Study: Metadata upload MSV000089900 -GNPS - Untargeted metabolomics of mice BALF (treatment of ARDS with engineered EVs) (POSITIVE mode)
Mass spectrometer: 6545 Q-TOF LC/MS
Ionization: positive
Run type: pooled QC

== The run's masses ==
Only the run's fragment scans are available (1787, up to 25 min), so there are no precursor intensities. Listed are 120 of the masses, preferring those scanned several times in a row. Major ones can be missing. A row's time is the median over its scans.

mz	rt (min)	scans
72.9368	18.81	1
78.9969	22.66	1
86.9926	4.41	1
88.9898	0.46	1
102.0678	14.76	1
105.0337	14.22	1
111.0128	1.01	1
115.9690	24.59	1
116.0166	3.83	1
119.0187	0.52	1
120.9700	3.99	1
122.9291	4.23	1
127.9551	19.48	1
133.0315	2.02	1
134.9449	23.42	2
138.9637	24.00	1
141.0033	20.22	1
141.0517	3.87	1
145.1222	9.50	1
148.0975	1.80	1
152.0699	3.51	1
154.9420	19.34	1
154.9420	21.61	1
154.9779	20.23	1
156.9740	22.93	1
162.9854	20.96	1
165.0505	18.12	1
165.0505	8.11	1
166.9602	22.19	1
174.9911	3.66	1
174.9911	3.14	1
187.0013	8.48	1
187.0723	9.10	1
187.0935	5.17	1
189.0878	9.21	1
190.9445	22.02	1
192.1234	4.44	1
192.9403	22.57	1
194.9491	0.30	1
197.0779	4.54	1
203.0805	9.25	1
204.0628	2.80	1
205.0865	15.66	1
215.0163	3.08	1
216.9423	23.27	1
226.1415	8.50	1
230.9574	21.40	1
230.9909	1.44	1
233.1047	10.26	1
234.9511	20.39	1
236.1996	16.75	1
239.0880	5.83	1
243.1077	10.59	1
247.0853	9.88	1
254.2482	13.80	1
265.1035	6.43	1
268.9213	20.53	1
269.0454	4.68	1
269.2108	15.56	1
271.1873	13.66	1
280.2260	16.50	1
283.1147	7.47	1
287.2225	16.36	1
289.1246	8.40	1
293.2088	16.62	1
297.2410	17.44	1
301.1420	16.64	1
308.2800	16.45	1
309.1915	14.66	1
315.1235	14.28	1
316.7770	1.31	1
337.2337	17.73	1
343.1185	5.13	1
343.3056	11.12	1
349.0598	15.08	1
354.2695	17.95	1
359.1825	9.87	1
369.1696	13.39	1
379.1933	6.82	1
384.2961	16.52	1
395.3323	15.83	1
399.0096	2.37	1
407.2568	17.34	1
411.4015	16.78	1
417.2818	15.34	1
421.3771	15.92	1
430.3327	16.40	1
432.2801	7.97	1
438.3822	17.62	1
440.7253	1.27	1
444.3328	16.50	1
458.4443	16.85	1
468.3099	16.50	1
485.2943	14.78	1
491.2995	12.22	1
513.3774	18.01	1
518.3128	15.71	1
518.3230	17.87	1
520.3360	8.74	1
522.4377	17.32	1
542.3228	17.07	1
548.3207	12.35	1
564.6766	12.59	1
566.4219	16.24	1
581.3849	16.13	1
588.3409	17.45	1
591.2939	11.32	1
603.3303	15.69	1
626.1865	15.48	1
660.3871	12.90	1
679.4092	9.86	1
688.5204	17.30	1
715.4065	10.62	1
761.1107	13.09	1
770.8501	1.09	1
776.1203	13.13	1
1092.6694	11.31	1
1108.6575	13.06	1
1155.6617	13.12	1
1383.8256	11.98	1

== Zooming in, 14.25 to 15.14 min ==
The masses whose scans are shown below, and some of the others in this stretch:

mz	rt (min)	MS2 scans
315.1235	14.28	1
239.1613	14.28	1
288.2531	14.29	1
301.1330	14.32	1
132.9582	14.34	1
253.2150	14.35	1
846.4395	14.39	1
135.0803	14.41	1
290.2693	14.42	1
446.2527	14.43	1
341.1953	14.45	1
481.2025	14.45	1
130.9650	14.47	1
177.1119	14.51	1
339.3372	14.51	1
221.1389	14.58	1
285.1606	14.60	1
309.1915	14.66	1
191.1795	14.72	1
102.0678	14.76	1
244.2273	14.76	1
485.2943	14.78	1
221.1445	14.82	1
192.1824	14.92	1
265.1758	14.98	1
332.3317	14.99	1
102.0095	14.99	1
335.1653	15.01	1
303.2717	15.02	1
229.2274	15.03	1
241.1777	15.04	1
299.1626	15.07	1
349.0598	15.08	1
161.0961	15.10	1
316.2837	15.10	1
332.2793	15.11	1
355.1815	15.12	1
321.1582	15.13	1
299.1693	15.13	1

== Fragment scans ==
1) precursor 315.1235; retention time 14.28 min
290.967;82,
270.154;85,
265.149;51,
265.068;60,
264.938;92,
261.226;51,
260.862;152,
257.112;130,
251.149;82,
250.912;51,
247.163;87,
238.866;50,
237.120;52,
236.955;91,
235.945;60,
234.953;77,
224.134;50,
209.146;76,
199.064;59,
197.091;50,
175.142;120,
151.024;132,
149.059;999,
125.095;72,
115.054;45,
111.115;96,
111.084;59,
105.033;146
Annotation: Ion C18H19O5+, likely [M+H]+ of C18H18O5; structure open. (p = 0.80).
Fragment ions:
105.033 = C7H5O+
115.054 = C9H7+
125.095 = C8H13O+ (loss of C10H6O4)
149.059 = C9H9O2+ (loss of C9H10O3)
Ranked candidates for C18H18O5 [M+H]+:
Diethylene glycol dibenzoate, O=C(OCCOCCOC(=O)c1ccccc1)c1ccccc1 0.36
something else 0.64

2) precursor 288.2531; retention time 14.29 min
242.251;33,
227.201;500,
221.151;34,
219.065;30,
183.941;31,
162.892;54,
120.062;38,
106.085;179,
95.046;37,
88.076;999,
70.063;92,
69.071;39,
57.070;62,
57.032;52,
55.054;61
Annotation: Tentatively Lauryl diethanolamide, CCCCCCCCCCCC(=O)N(CCO)CCO or a related isomer (C16H33NO3, [M+H]+). A better scan would help confirm this. (p = 0.52).
Fragment ions:
55.054 = C4H7+
57.032 = C3H5O+
57.070 = C4H9+
88.076 = C4H10NO+
106.085 = C4H12NO2+ (loss of C12H22O)
227.201 = C14H27O2+ (loss of C2H7NO)

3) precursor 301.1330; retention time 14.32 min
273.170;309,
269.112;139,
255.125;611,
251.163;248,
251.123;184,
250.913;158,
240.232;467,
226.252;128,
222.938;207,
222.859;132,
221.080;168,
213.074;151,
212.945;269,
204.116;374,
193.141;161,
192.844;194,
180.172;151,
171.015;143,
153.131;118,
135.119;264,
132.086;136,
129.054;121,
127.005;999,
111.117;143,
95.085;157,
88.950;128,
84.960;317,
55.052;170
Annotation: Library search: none. Formula: undetermined.

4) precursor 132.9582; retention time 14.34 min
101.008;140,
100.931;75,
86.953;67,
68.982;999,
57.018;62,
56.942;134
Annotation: Likely inorganic or metal-containing ion. (p = 0.80)

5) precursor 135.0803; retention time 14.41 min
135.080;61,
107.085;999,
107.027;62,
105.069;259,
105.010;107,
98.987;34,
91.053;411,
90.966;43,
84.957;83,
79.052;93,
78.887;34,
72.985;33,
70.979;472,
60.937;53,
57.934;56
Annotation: Ion C9H11O+, likely [M+H]+ of C9H10O; structure open. (p = 0.76).
Fragment ions:
91.053 = C7H7+ (loss of C2H4O)
105.069 = C8H9+ (loss of CH2O)
107.085 = C8H11+ (loss of CO)
135.080 = precursor

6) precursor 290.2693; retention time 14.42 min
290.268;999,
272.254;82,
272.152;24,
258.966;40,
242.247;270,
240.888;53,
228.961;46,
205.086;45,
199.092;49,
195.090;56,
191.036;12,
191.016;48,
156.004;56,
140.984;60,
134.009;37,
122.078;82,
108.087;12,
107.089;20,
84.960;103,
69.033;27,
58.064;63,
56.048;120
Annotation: Ion C16H36NO3+, likely [M+H]+ of C16H35NO3; structure open.

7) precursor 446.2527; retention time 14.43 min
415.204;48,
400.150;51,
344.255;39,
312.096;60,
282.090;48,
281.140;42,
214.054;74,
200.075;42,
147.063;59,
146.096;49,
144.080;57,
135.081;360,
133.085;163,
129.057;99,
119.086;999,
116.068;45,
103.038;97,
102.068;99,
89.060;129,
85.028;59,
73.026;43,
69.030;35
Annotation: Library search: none. Formula: undetermined.

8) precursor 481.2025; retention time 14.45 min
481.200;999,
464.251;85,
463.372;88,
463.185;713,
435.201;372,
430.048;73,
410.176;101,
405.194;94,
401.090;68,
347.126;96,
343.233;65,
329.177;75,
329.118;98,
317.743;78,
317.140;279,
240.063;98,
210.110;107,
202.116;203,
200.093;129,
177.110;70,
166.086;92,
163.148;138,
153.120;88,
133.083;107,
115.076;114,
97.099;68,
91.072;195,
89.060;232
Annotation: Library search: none. Formula: undetermined.

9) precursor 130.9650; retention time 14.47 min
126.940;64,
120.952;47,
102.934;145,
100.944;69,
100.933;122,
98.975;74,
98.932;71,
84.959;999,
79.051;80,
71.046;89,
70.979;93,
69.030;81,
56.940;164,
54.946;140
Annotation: Likely inorganic or metal-containing ion. (p = 0.80)

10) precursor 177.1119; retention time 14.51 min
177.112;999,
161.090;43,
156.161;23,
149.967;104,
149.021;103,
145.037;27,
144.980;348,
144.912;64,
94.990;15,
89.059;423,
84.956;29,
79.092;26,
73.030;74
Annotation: Ion formula probably C8H17O4+.

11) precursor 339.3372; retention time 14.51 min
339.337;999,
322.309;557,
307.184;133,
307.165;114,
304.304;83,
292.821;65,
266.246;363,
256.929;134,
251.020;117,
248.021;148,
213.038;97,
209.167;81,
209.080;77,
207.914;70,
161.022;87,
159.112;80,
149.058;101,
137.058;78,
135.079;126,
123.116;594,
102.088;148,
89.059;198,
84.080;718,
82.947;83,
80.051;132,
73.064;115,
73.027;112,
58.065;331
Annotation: Ion formula probably C21H43N2O+. (p = 0.80).
Fragment ions:
58.065 = C3H8N+
73.064 = C4H9O+
84.080 = C5H10N+
123.116 = C9H15+
266.246 = C17H32NO+ (loss of C4H11N)
322.309 = C21H40NO+ (loss of NH3)
339.337 = precursor

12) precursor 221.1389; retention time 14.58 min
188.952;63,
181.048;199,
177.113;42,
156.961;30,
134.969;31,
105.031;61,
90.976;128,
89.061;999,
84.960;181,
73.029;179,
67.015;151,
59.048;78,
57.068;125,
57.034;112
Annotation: Ion C10H21O5+, likely [M+H]+ of C10H20O5; structure open. (p = 0.70).
Fragment ions:
57.034 = C3H5O+ (loss of C7H16O4)
57.068 = C4H9+ (loss of C6H12O5)
59.048 = C3H7O+ (loss of C7H14O4)
73.029 = C3H5O2+ (loss of C7H16O3)
89.061 = C4H9O2+ (loss of C6H12O3)
177.113 = C8H17O4+ (loss of C2H4O)
Ranked candidates:
15-Crown-5, C1COCCOCCOCCOCCO1 as [M+H]+ 0.22
pentaethylene glycol, OCCOCCOCCOCCOCCO as [M+H-H2O]+ 0.07
something else 0.71

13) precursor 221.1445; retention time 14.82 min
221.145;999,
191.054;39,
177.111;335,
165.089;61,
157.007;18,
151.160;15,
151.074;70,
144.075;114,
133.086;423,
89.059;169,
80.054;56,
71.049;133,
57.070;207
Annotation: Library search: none. Formula: undetermined.

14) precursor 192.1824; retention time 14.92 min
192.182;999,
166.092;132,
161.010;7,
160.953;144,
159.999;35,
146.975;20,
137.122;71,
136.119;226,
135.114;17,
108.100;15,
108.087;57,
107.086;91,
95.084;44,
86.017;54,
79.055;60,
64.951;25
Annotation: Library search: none. Formula: undetermined. Neutral losses: C4H8 to 136.119.

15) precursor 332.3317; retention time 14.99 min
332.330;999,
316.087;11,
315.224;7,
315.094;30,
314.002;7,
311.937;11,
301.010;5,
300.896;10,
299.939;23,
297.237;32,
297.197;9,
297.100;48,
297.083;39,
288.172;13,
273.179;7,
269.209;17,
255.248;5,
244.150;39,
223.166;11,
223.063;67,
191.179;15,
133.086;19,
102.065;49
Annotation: Ion formula probably C23H42N+. A better scan would help confirm this.

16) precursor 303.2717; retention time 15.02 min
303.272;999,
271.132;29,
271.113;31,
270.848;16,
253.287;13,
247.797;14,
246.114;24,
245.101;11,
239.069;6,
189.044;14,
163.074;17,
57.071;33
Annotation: Ion formula probably C17H36NO3+. What was isolated is the M+1 isotope of that ion.

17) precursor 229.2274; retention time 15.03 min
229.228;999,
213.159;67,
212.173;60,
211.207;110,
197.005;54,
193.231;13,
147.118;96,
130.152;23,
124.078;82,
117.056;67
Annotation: Ion formula probably C13H29N2O+. A better scan would help confirm this.

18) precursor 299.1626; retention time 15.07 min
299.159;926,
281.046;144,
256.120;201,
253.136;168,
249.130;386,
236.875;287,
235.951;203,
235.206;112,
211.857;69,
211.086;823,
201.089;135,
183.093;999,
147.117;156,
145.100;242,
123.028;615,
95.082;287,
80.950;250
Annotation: Ion formula C17H24NaO3+; adduct and structure open. Another ion of the same compound would help confirm this. Some main peaks are unassigned, so the spectrum may be mixed.

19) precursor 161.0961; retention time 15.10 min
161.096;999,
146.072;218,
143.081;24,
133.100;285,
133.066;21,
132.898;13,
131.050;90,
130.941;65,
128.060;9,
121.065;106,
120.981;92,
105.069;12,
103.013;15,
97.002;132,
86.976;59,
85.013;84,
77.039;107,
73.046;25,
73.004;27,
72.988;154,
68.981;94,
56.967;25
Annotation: Ion formula probably C11H13O+. (p = 0.82).
Fragment ions:
77.039 = C6H5+ (loss of C5H8O)
105.069 = C8H9+ (loss of C3H4O)
121.065 = C8H9O+ (loss of C3H4)
131.050 = C9H7O+ (loss of C2H6)
133.100 = C10H13+ (loss of CO)
161.096 = precursor
Ranked candidates for C11H12O [M+H]+:
2,7-dimethyl-2H-chromene, Cc1ccc2c(c1)OC(C)C=C2 0.10
2,8-dimethyl-2H-chromene, Cc1cccc2c1OC(C)C=C2 0.08
2,6-dimethyl-2H-chromene, Cc1ccc2c(c1)C=CC(C)O2 0.07
bicyclo[4.4.1]undeca-2,4,8-trien-11-one, O=C1C2C=CC=CC1CC=CC2 0.07
something else 0.68

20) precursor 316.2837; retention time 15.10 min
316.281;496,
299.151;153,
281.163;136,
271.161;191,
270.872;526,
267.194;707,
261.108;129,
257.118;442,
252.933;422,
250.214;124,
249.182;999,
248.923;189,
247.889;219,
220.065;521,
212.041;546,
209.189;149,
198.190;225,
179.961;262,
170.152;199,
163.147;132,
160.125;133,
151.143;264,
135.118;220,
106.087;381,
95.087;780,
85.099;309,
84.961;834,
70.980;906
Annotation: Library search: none. Formula: undetermined.

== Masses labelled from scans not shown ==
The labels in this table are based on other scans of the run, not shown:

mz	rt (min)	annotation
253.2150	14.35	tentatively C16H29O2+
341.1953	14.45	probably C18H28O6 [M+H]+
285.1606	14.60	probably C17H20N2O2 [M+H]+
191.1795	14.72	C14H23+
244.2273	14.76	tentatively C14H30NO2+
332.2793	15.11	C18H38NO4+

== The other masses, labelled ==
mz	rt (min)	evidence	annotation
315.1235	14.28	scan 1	probably C18H18O5 [M+H]+
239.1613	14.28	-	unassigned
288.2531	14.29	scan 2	tentatively Lauryl diethanolamide or an isomer, C16H33NO3 [M+H]+, usually a lab contaminant
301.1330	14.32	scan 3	unassigned
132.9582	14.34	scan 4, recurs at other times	probably an inorganic or metal-containing ion (perhaps background, or a peak's tail)
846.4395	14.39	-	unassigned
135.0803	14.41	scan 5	probably C9H10O [M+H]+
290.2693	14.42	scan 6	probably C16H35NO3 [M+H]+
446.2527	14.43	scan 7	unassigned
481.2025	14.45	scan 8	unassigned
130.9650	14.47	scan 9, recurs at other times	probably an inorganic or metal-containing ion (perhaps background, or a peak's tail)
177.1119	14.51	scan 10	tentatively C8H17O4+
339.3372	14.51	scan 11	tentatively C21H43N2O+
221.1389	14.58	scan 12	probably C10H20O5 [M+H]+
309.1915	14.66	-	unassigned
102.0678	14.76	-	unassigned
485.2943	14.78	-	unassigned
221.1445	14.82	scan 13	unassigned
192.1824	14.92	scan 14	unassigned
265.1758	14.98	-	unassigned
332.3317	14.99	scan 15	tentatively C23H42N+
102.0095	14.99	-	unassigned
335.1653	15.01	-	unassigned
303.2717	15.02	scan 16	perhaps an isotope peak of C17H36NO3+
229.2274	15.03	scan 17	tentatively C13H29N2O+
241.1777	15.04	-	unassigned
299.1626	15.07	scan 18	probably C17H24NaO3+ (the spectrum may be mixed)
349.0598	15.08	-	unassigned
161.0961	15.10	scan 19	tentatively C11H13O+
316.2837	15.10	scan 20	unassigned
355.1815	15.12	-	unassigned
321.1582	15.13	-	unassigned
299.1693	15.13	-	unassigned